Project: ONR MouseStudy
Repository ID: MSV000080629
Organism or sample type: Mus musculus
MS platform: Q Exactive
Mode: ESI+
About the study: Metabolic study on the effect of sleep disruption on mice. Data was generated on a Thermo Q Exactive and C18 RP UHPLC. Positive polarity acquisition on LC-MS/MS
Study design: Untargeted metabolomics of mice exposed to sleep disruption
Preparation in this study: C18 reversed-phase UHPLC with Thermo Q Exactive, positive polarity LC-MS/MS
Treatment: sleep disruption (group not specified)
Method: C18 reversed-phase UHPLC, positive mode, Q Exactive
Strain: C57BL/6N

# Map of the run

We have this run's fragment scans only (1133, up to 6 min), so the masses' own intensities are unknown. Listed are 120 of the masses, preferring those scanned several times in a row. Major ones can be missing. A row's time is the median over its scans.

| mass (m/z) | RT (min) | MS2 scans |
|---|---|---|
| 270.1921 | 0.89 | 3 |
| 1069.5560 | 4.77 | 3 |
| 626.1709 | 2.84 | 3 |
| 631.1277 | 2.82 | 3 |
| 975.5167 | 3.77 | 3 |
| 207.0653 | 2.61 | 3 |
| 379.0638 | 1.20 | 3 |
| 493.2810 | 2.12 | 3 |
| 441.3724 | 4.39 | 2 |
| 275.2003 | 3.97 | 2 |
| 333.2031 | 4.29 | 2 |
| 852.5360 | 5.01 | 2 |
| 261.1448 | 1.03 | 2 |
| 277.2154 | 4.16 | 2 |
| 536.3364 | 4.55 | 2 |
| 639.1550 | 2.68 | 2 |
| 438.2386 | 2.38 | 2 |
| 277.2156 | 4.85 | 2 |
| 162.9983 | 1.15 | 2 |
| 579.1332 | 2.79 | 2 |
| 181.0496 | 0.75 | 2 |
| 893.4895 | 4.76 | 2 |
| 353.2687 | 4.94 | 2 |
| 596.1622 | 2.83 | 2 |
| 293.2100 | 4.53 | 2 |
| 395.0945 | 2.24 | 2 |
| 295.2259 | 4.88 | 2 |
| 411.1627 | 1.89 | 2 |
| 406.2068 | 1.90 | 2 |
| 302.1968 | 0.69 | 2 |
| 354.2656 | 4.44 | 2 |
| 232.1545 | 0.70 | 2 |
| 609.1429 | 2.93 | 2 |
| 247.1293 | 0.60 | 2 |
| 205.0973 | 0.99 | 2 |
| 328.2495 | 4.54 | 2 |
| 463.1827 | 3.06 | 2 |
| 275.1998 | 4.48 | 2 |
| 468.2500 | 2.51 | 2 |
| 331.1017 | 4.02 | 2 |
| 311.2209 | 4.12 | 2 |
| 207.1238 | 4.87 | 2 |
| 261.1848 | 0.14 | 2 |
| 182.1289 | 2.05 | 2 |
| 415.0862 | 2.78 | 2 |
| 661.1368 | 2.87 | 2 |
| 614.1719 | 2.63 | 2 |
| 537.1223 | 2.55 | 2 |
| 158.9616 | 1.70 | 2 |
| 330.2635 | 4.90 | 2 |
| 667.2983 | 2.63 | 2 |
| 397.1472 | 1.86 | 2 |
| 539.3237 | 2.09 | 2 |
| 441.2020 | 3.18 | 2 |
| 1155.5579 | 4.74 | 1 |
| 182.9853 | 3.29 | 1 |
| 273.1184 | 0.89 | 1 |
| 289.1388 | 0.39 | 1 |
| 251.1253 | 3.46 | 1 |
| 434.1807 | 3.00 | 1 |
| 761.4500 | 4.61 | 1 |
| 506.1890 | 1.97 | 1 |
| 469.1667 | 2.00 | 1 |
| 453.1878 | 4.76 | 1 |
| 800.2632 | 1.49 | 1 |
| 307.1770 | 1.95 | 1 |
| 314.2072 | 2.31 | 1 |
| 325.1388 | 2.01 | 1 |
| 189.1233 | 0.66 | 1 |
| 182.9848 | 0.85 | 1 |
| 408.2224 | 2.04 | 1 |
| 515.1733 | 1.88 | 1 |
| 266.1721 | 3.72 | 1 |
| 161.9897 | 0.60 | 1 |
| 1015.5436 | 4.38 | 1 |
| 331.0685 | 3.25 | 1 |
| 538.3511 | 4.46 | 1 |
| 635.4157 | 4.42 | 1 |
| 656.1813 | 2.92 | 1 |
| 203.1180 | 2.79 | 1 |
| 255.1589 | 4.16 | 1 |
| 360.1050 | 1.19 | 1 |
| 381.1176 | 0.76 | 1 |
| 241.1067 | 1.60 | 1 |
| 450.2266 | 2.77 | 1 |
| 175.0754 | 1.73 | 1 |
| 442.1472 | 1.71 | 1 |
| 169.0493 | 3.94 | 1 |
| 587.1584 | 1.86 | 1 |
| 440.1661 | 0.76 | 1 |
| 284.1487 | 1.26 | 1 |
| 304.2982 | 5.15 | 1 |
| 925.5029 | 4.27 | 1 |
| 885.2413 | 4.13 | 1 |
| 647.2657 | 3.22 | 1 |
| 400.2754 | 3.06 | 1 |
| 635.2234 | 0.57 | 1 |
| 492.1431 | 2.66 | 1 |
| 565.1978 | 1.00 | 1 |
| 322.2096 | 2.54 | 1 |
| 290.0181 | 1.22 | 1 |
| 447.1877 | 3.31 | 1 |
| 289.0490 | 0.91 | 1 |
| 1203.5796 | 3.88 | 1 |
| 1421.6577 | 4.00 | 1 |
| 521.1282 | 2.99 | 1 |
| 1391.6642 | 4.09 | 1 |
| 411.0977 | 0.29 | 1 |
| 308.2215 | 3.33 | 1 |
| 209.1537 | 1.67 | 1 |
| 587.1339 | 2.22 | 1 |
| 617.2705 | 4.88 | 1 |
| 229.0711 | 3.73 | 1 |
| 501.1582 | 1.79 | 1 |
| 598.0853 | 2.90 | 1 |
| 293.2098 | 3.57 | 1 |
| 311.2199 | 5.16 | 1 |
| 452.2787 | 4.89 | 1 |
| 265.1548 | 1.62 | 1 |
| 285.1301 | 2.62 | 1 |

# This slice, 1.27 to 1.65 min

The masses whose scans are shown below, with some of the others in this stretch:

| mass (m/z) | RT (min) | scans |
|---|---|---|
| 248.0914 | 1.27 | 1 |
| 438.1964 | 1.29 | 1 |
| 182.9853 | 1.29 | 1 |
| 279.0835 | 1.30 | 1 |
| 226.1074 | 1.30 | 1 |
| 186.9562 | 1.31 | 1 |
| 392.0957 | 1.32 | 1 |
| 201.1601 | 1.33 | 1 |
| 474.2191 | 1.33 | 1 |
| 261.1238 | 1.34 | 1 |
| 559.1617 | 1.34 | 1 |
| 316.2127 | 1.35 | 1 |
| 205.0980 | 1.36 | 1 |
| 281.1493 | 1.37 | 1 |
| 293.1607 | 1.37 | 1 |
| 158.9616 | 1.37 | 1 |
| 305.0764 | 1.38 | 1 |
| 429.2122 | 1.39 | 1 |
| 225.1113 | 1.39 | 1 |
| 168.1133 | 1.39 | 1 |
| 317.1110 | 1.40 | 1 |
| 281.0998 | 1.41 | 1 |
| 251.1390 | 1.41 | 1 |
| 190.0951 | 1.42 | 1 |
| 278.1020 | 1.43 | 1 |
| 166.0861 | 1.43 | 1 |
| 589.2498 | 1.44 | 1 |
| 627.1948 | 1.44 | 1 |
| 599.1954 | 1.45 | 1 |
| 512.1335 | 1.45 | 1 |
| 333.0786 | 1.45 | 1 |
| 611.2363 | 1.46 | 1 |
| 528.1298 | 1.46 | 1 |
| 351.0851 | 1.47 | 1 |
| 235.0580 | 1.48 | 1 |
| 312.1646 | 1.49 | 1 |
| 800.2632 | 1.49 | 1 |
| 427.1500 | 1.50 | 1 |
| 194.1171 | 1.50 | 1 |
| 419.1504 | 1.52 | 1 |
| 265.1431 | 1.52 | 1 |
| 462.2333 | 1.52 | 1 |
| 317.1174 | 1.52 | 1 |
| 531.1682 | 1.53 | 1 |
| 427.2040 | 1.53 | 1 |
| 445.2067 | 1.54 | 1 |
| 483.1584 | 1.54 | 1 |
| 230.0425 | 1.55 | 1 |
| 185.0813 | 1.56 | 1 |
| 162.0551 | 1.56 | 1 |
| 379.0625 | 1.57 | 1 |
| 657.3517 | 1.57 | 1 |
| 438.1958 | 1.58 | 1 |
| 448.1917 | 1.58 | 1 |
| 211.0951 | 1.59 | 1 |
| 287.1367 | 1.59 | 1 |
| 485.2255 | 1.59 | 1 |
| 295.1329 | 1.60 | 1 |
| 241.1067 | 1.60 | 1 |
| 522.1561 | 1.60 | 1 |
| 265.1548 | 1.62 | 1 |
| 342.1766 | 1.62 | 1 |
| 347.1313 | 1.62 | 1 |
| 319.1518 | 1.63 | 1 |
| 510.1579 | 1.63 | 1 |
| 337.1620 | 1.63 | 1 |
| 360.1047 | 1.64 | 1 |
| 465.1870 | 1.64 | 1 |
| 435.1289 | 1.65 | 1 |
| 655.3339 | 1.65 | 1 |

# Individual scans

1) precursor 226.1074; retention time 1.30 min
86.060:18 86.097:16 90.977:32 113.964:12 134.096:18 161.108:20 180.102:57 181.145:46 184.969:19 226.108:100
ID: C11H16NO4+; most likely C11H15NO4 as [M+H]+. No structure assigned. Estimated probability 0.71.
Fragment ions:
86.060: C4H8NO+
86.097: C5H12N+
134.096: C9H12N+ (loss of C2H4O4)
180.102: C10H14NO2+ (loss of CH2O2)
226.108: C11H16NO4+ precursor

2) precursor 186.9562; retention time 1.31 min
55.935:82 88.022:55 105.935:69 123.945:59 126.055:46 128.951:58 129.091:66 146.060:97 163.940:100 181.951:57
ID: Reads as inorganic or metal-containing ion. Estimated probability 0.80.

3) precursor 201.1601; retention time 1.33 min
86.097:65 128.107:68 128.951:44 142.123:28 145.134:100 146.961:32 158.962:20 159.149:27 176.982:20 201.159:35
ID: [M+H]+ of C10H20N2O2; a weak lead is CCC(=O)NCCCCCNC(C)=O or something close to it. This structure is predicted, not taken from a compound database. Estimated probability 0.51. Likely class: Carboxylic acids and derivatives.
Fragment ions:
86.097: C5H12N+
128.107: C7H14NO+ (loss of C3H7NO)
142.123: C8H16NO+ (loss of C2H5NO)
145.134: C7H17N2O+ (loss of C3H4O)
159.149: C8H19N2O+ (loss of C2H2O)
201.159: C10H21N2O2+ precursor

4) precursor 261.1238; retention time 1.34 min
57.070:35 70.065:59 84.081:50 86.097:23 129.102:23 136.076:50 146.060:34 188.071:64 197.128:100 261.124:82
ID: Best ion formula, uncertain: C14H17N2O3+. Estimated probability 0.80.
Fragment ions:
57.070: C4H9+
70.065: C4H8N+
84.081: C5H10N+
86.097: C5H12N+
129.102: C6H13N2O+
136.076: C8H10NO+
146.060: C9H8NO+
188.071: C11H10NO2+ (loss of C3H7NO)
261.124: C14H17N2O3+ precursor

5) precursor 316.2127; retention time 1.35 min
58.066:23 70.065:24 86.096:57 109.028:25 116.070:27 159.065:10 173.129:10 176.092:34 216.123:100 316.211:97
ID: Tentatively COC(=O)CCC(=O)OCCN1C(C)(C)CC(O)CC1(C)C (C16H29NO5, [M+H]+). Estimated probability 0.52.
Fragment ions:
58.066: C3H8N+
70.065: C4H8N+
86.096: C5H12N+
109.028: C6H5O2+
116.070: C5H10NO2+
159.065: C7H11O4+
176.092: C7H14NO4+
216.123: C10H18NO4+
316.211: C16H30NO5+ precursor
Candidates for C16H29NO5 [M+H]+, with the chance of each:
COC(=O)CCC(=O)OCCN1C(C)(C)CC(O)CC1(C)C (52%)
C=C(CC(=O)OC)OOCCN1C(C)(C)CC(O)CC1(C)C (4%)
other (44%)

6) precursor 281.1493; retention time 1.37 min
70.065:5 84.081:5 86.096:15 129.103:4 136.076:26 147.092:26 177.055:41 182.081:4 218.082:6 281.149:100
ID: C14H21N2O4+; most likely C14H20N2O4 as [M+H]+. No structure assigned. A better scan would help confirm this. Estimated probability 0.72.
Fragment ions:
70.065: C4H8N+
84.081: C5H10N+
86.096: C5H12N+
129.103: C6H13N2O+
136.076: C8H10NO+
147.092: C9H11N2+
177.055: C10H9O3+
182.081: C9H12NO3+ (loss of C5H9NO)
218.082: C12H12NO3+
281.149: C14H21N2O4+ precursor

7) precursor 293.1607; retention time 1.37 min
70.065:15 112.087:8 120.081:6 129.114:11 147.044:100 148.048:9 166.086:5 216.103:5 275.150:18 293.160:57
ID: [M+H]+ of C14H20N4O3; a weak lead is N=C(N)NCC(O)CCNC(=O)C=Cc1ccc(O)cc1 or something close to it. Estimated probability 0.51. Likely class: Cinnamic acids and derivatives.
Fragment ions:
70.065: C4H8N+
112.087: C5H10N3+
120.081: C8H10N+
129.114: C5H13N4+
147.044: C9H7O2+
166.086: C9H12NO2+
216.103: C13H14NO2+ (loss of CH7N3O)
275.150: C14H19N4O2+ (loss of H2O)
293.160: C14H21N4O3+ precursor
Candidates for C14H20N4O3 [M+H]+, with the chance of each:
N=C(N)NCC(O)CCNC(=O)C=Cc1ccc(O)cc1 (34%)
NC(N)=NCCC(O)CNC(=O)C=Cc1ccc(O)cc1 (16%)
other (50%)

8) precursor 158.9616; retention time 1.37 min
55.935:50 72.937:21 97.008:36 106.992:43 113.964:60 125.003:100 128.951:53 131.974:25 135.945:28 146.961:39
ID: Reads as salt cluster ion. Estimated probability 0.80.

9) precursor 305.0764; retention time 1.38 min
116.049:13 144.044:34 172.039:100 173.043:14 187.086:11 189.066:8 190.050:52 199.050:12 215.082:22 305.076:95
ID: [M+H]+ of C14H12N2O6; a weak lead is 2-(2-oxo-1,2-dihydroquinoline-4-carboxamido)succinic acid, O=C(O)CC(NC(=O)c1cc(O)nc2ccccc12)C(=O)O or something close to it. Estimated probability 0.50. Likely class: Carboxylic acids and derivatives.
Fragment ions:
116.049: C8H6N+
144.044: C9H6NO+
172.039: C10H6NO2+
187.086: C11H11N2O+
189.066: C10H9N2O2+
190.050: C10H8NO3+
199.050: C11H7N2O2+
215.082: C12H11N2O2+ (loss of C2H2O4)
305.076: C14H13N2O6+ precursor
Candidates for C14H12N2O6 [M+H]+, with the chance of each:
2-(2-oxo-1,2-dihydroquinoline-4-carboxamido)succinic acid, O=C(O)CC(NC(=O)c1cc(O)nc2ccccc12)C(=O)O (30%)
other (70%)

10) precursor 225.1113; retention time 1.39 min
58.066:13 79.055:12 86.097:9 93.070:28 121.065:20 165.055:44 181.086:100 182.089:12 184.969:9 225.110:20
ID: Best ion formula, uncertain: C12H17O4+. Estimated probability 0.53.
Fragment ions:
79.055: C6H7+
93.070: C7H9+
121.065: C8H9O+
165.055: C9H9O3+ (loss of C3H8O)
181.086: C10H13O3+ (loss of C2H4O)
225.110: C12H17O4+ precursor

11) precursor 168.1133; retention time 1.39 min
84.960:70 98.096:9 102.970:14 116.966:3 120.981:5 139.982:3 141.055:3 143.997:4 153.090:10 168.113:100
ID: Best ion formula, uncertain: C8H14N3O+. A better scan would help confirm this.

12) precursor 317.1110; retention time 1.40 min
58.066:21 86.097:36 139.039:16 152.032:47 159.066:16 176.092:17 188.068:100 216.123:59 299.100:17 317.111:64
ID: Tentatively Glutamylphenylalanine, NC(CCC(=O)NC(Cc1ccccc1)C(=O)O)C(=O)O (C14H18N2O5, [M+Na]+). Estimated probability 0.64.
Fragment ions:
58.066: C3H8N+
86.097: C5H12N+
139.039: C7H7O3+
152.032: C5H7NNaO3+
159.066: C7H11O4+
176.092: C7H14NO4+
188.068: C9H11NNaO2+
299.100: C14H16N2NaO4+ (loss of H2O)
317.111: C14H18N2NaO5+ precursor
Candidates for C14H18N2O5 [M+Na]+, with the chance of each:
Glutamylphenylalanine, NC(CCC(=O)NC(Cc1ccccc1)C(=O)O)C(=O)O (64%)
other (36%)

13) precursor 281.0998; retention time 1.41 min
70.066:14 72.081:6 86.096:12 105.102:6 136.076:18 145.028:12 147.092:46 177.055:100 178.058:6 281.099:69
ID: Small ions: 147.092 C9H11N2+, 136.076 C8H10NO+, 105.102 C4H13N2O+, 86.096 C5H12N+, 72.081 C4H10N+, 70.066 C4H8N+. Possible markers: 136.076 (tyrosine immonium). Formula: undetermined. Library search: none.

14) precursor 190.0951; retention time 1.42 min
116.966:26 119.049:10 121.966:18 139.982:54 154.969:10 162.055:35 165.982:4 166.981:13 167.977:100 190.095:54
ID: Best ion formula, uncertain: C8H13N3NaO+. This ion alone may not settle the call. Some main peaks are unassigned, so the spectrum may be mixed.

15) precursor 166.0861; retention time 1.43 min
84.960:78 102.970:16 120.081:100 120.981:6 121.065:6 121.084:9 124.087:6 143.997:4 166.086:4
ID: Likely Phenylalanine, NC(Cc1ccccc1)C(=O)O (C9H11NO2, [M+H]+). Estimated probability 0.82.
Fragment ions:
120.081: C8H10N+ phenylalanine immonium
121.065: C8H9O+ (loss of CH3NO)
166.086: C9H12NO2+ precursor
Candidates for C9H11NO2 [M+H]+, with the chance of each:
Phenylalanine, NC(Cc1ccccc1)C(=O)O (82%)
other (18%)

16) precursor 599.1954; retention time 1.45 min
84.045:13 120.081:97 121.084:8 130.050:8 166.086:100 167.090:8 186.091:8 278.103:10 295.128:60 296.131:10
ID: Small ions: 130.050 C5H8NO3+, 120.081 C8H10N+, 84.045 C4H6NO+. Possible markers: 120.081 (phenylalanine immonium). Formula: undetermined. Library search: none.

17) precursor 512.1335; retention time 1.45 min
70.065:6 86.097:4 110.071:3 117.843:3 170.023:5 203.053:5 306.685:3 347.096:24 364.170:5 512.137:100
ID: Small ions: 110.071 C5H8N3+, 86.097 C5H12N+, 70.065 C4H8N+. Possible markers: 70.065 (proline immonium). Formula: undetermined. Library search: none.

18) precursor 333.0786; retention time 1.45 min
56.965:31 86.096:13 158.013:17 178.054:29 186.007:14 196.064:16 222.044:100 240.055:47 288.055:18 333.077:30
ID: Likely calcium adduct ion: CaC11H21N2O5S+. Estimated probability 0.63.

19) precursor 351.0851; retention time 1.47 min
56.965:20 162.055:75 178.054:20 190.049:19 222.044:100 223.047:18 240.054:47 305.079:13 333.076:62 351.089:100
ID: Losses from the precursor: H2O to 333.076, CH2O2 to 305.079, C5H7NO3 to 222.044. Ranked ion formulas (unconfirmed): C12H19N2O8S+, score 0.57. If right, neutral C12H18N2O8S, [M+H]+. If C12H19N2O8S+: fragment formulas: 333.076 C12H17N2O7S+, 305.079 C11H17N2O6S+, 240.054 C7H14NO6S+, 222.044 C7H12NO5S+, 190.049 C10H8NO3+, 178.054 C6H12NO3S+, 162.055 C9H8NO2+. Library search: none.

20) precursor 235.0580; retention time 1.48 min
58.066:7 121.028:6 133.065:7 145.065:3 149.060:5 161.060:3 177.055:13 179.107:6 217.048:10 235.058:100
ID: Losses from the precursor: H2O to 217.048. Small ions: 58.066 C3H8N+. Formula: undetermined. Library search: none.

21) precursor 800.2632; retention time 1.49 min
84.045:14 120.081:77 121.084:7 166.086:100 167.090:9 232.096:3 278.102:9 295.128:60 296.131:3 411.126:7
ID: Small ions: 120.081 C8H10N+, 84.045 C4H6NO+. Possible markers: 120.081 (phenylalanine immonium). Formula: undetermined. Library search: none.

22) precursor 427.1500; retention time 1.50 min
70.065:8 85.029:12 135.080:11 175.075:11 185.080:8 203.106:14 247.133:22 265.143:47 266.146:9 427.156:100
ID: Small ions: 85.029 C4H5O2+, 70.065 C4H8N+. Possible markers: 70.065 (proline immonium). Ranked ion formulas (unconfirmed): C22H23N2O7+, score 0.35. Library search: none.

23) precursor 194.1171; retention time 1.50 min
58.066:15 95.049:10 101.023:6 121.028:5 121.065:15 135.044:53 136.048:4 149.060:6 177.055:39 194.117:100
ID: Best ion formula, uncertain: C11H16NO2+. Estimated probability 0.79.
Fragment ions:
58.066: C3H8N+
95.049: C6H7O+ (loss of C5H9NO)
121.028: C7H5O2+ (loss of C4H11N)
121.065: C8H9O+ (loss of C3H7NO)
135.044: C8H7O2+ (loss of C3H9N)
149.060: C9H9O2+ (loss of C2H7N)
194.117: C11H16NO2+ precursor
Candidates for C11H16NO2 [M]+, with the chance of each:
(4-carboxyphenyl)methyl-trimethylazanium, C[N+](C)(C)Cc1ccc(C(=O)O)cc1 (16%)
other (84%)

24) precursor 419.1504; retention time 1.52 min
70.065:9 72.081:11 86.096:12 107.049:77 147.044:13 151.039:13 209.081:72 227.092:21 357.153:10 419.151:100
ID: Small ions: 86.096 C5H12N+, 72.081 C4H10N+, 70.065 C4H8N+. Possible markers: 86.096 (leucine or isoleucine immonium). Formula: undetermined. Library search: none.

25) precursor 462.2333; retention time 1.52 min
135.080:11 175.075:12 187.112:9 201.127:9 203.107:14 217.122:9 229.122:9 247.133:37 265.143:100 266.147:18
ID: C21H36NO10+; most likely C21H32O10 as [M+NH4]+. No structure assigned. Estimated probability 0.99. Likely class: Prenol lipids.
Fragment ions:
135.080: C9H11O+
175.075: C11H11O2+
187.112: C13H15O+
201.127: C14H17O+
203.107: C13H15O2+
217.122: C14H17O2+
229.122: C15H17O2+
247.133: C15H19O3+
265.143: C15H21O4+
Candidates for C21H32O10 [M+NH4]+, with the chance of each:
dihydrophaseic acid 4-O-glucoside, CC(C=CC1(O)C2(C)COC1(C)CC(OC1OC(CO)C(O)C(O)C1O)C2)=CC(=O)O (28%)
CC1C2(OC3OC(CO)C(O)C(O)C3O)CC34CC(=O)OC3(CC(O)C4C)C1(C)CO2 (5%)
other (67%)

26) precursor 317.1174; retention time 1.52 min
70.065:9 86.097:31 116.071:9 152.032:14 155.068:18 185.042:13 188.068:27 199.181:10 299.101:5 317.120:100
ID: Small ions: 116.071 C5H10NO2+, 86.097 C5H12N+, 70.065 C4H8N+. Possible markers: 86.097 (leucine or isoleucine immonium), 70.065 (proline immonium). Formula: undetermined. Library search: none.

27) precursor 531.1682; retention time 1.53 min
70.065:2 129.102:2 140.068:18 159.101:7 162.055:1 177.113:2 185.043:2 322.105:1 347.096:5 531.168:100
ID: Best ion formula, uncertain: C21H32NaO14+. This ion alone may not settle the call.

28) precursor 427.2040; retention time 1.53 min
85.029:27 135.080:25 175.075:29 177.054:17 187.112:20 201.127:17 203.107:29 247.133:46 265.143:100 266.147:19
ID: Small ions: 85.029 C4H5O2+. Formula: undetermined. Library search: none.

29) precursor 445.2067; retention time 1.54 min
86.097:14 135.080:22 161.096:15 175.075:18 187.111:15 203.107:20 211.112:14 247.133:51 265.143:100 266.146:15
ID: Elutes with scan 25, and the two masses fit one molecule, C21H32O10, as [M+NH4]+ there and [M+H]+ here. From this scan alone: Losses from the precursor: C6H12O6 to 265.143. Small ions: 86.097 C5H12N+. Formula: undetermined. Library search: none.

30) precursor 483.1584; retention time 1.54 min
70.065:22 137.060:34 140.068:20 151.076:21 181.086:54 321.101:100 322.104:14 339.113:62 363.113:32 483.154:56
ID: Small ions: 70.065 C4H8N+. Possible markers: 70.065 (proline immonium). Formula: undetermined. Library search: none.

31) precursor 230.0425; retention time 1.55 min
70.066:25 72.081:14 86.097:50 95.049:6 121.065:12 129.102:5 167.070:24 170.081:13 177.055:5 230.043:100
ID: Best ion formula, uncertain: C10H9NNaO4+. This ion alone may not settle the call.

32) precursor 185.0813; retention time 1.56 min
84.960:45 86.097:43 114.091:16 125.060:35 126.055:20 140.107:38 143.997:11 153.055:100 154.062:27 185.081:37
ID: Losses from the precursor: CH4O to 153.055, C2H4O2 to 125.060. Formula: undetermined. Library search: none.

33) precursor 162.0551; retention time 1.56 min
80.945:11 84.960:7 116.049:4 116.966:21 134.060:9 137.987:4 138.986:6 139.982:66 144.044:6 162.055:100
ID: Likely magnesium adduct ion: MgC3H12N3OS+. Estimated probability 0.56.

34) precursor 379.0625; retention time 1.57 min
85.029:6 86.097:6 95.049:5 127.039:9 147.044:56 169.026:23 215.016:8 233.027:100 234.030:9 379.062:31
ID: Tentatively Coumaroyl + C6H9O8, O=C(C=Cc1ccc(O)cc1)OC(C(=O)O)C(O)C(O)C(O)C(=O)O (C15H16O10, [M+Na]+). Estimated probability 0.64.
Fragment ions:
85.029: C4H5O2+
95.049: C6H7O+
127.039: C6H7O3+
147.044: C9H7O2+
169.026: C9H6NaO2+
215.016: C6H8NaO7+
233.027: C6H10NaO8+
379.062: C15H16NaO10+ precursor
Candidates for C15H16O10 [M+Na]+, with the chance of each:
Coumaroyl + C6H9O8, O=C(C=Cc1ccc(O)cc1)OC(C(=O)O)C(O)C(O)C(O)C(=O)O (64%)
other (36%)

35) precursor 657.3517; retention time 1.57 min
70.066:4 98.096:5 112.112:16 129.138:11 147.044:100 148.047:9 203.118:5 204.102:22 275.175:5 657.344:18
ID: Best ion formula, uncertain: C34H49N4O9+. Estimated probability 0.74.
Fragment ions:
70.066: C4H8N+
98.096: C6H12N+
112.112: C7H14N+
129.138: C7H17N2+
147.044: C9H7O2+
203.118: C12H15N2O+
204.102: C12H14NO2+
275.175: C16H23N2O2+
657.344: C34H49N4O9+ precursor
Candidates for C34H48N4O9 [M+H]+, with the chance of each:
O=C1CC(c2ccc(O)cc2)NCCCNCCCCN(C(=O)C=Cc2ccc(OC3OC(CO)C(O)C(O)C3O)cc2)CCCN1 (in silico) (11%)
O=C1CC(c2ccc(OC3OC(CO)C(O)C(O)C3O)cc2)NCCCNCCCCN(C(=O)C=Cc2ccc(O)cc2)CCCN1 (in silico) (3%)
other (86%)

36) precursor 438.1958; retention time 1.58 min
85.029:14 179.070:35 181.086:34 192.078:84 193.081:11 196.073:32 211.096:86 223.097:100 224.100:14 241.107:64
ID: C18H32NO11+; most likely C18H28O11 as [M+NH4]+. No structure assigned. Estimated probability 1.00.
Fragment ions:
85.029: C4H5O2+
179.070: C10H11O3+
181.086: C10H13O3+
192.078: C11H12O3+•
196.073: C10H12O4+•
211.096: C11H15O4+
223.097: C12H15O4+
241.107: C12H17O5+

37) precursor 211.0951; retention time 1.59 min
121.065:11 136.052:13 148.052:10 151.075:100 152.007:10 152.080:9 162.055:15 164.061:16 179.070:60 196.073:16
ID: Best ion formula, uncertain: C11H15O4+. Estimated probability 0.89.
Fragment ions:
121.065: C8H9O+ (loss of C3H6O3)
136.052: C8H8O2+•
148.052: C9H8O2+•
151.075: C9H11O2+ (loss of C2H4O2)
179.070: C10H11O3+ (loss of CH4O)
196.073: C10H12O4+•

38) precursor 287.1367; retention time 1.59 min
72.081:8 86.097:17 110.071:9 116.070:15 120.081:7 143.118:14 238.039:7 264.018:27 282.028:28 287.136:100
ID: Ion formula C14H20N2NaO3+; adduct and structure open. This ion alone may not settle the call.

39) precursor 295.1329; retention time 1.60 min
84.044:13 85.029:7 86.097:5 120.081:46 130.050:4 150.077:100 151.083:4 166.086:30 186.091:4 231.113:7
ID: Small ions: 120.081 C8H10N+, 85.029 C4H5O2+, 84.044 C4H6NO+. Possible markers: 120.081 (phenylalanine immonium). Formula: undetermined. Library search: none.

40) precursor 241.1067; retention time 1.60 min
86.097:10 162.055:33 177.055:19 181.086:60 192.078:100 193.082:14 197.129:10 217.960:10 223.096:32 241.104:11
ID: C12H17O5+; most likely C12H16O5 as [M+H]+. No structure assigned. Estimated probability 0.97.
Fragment ions:
177.055: C10H9O3+
181.086: C10H13O3+ (loss of C2H4O2)
192.078: C11H12O3+•
223.096: C12H15O4+ (loss of H2O)
241.104: C12H17O5+ precursor

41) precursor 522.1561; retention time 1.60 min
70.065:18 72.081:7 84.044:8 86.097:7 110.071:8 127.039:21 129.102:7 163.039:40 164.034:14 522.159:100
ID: Best ion formula, uncertain: C22H29NNaO12+. This ion alone may not settle the call. Estimated probability 0.64.
Fragment ions:
70.065: C4H8N+
72.081: C4H10N+
84.044: C4H6NO+
86.097: C5H12N+
127.039: C6H7O3+
163.039: C9H7O3+
164.034: C8H6NO3+
522.159: C22H29NNaO12+ precursor

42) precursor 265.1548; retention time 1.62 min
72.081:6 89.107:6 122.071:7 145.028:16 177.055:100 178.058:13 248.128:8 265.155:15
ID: Neutral formula C14H20N2O3 ([M+H]+); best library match Feruloylputrescine, SMILES COc1cc(C=CC(=O)NCCCCN)ccc1O.
Fragment ions:
72.081: C4H10N+ from *CCCCN
89.107: C4H13N2+ from *NCCCCN
145.028: C9H5O2+
177.055: C10H9O3+ feruloyl acylium
248.128: C14H18NO3+ (loss of NH3)
265.155: C14H21N2O3+ precursor

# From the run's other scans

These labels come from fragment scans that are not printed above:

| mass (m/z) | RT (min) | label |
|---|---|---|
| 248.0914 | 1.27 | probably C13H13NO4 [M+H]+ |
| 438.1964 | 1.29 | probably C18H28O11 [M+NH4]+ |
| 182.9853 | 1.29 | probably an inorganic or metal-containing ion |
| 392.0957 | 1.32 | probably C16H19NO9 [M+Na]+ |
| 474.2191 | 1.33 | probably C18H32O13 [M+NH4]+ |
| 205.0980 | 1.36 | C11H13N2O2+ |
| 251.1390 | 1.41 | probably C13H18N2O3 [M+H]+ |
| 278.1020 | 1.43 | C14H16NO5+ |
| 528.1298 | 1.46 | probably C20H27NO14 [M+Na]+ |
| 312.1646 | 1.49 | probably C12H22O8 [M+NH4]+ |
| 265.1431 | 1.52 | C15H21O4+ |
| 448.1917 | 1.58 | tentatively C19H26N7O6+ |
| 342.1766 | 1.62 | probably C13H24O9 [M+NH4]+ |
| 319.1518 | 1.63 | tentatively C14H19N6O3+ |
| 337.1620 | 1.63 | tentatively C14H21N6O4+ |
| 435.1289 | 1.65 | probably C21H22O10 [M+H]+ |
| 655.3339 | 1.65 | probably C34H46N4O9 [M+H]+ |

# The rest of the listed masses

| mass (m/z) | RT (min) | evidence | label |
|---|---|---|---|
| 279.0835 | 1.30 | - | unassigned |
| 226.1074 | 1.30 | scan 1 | probably C11H15NO4 [M+H]+ |
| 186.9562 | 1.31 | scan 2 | probably an inorganic or metal-containing ion |
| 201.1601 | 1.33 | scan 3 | tentatively CCC(=O)NCCCCCNC(C)=O or an isomer, C10H20N2O2 [M+H]+ |
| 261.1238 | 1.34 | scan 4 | tentatively C14H17N2O3+ |
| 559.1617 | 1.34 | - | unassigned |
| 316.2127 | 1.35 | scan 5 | tentatively COC(=O)CCC(=O)OCCN1C(C)(C)CC(O)CC1(C)C, C16H29NO5 [M+H]+, usually a lab contaminant |
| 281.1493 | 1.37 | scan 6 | probably C14H20N2O4 [M+H]+ |
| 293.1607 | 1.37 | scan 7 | tentatively N=C(N)NCC(O)CCNC(=O)C=Cc1ccc(O)cc1 or an isomer, C14H20N4O3 [M+H]+ |
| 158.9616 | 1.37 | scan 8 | probably a salt cluster ion |
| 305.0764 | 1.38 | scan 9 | tentatively 2-(2-oxo-1,2-dihydroquinoline-4-carboxamido)succinic acid or an isomer, C14H12N2O6 [M+H]+ |
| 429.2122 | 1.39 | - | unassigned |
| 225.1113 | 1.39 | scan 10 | tentatively C12H17O4+ |
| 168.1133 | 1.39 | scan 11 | tentatively C8H14N3O+ |
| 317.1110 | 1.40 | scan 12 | tentatively Glutamylphenylalanine, C14H18N2O5 [M+Na]+ |
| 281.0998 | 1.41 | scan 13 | unassigned |
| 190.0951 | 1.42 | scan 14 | tentatively C8H13N3NaO+ (the spectrum may be mixed) |
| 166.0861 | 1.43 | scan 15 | likely Phenylalanine, C9H11NO2 [M+H]+ |
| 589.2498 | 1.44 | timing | probably [2M+H]+ of the molecule that gives 317.1110 (tentatively Glutamylphenylalanine) |
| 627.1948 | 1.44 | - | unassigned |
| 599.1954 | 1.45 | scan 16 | unassigned |
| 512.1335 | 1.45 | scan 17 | unassigned |
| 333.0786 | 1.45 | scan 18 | probably a calcium adduct ion |
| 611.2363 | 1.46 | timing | probably [2M+Na]+ of the molecule that gives 317.1110 (tentatively Glutamylphenylalanine) |
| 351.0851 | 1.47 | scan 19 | unassigned |
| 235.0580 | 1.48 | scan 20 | unassigned |
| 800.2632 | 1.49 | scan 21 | unassigned |
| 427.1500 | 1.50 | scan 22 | unassigned |
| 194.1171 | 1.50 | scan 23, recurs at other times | tentatively C11H16NO2+ (perhaps background, or a peak's tail) |
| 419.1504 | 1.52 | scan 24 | unassigned |
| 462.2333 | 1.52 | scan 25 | probably C21H32O10 [M+NH4]+ |
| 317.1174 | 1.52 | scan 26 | unassigned |
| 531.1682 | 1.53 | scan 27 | tentatively C21H32NaO14+ |
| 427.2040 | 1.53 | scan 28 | unassigned |
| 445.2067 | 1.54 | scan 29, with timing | probably [M+H]+ of the molecule that gives 462.2333 (C21H32O10) |
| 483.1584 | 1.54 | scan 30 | unassigned |
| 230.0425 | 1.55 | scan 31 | tentatively C10H9NNaO4+ |
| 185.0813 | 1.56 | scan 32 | unassigned |
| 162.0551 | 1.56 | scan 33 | probably a magnesium adduct ion |
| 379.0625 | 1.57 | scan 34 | tentatively Coumaroyl + C6H9O8, C15H16O10 [M+Na]+ |
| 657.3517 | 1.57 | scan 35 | tentatively C34H49N4O9+ |
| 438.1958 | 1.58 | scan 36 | probably C18H28O11 [M+NH4]+ |
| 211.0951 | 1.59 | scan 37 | tentatively C11H15O4+ |
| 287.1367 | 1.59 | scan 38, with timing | probably [M+Na]+ of the molecule that gives 265.1548 (putatively Feruloylputrescine) |
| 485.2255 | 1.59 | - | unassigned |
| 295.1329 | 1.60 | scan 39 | unassigned |
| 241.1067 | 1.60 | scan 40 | probably C12H16O5 [M+H]+ |
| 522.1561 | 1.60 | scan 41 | tentatively C22H29NNaO12+ |
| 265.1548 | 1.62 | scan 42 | putatively Feruloylputrescine, C14H20N2O3 [M+H]+ |
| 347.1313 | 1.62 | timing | probably [M+Na]+ of the molecule that gives 342.1766 (C13H24O9) |
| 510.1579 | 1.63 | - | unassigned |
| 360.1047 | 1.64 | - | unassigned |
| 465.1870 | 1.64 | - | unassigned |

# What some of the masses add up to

- At 1.40 min, 3 masses probably come from one molecule, tentatively Glutamylphenylalanine (C14H18N2O5): 317.1110 [M+Na]+, 589.2498 [2M+H]+ and 611.2363 [2M+Na]+.
- At 1.52 min, 2 masses probably come from one molecule, C21H32O10: 462.2333 [M+NH4]+ and 445.2067 [M+H]+.
- At 1.62 min, 2 masses probably come from one molecule, putatively Feruloylputrescine (C14H20N2O3): 265.1548 [M+H]+ and 287.1367 [M+Na]+.
- At 1.62 min, 2 masses probably come from one molecule, C13H24O9: 342.1766 [M+NH4]+ and 347.1313 [M+Na]+.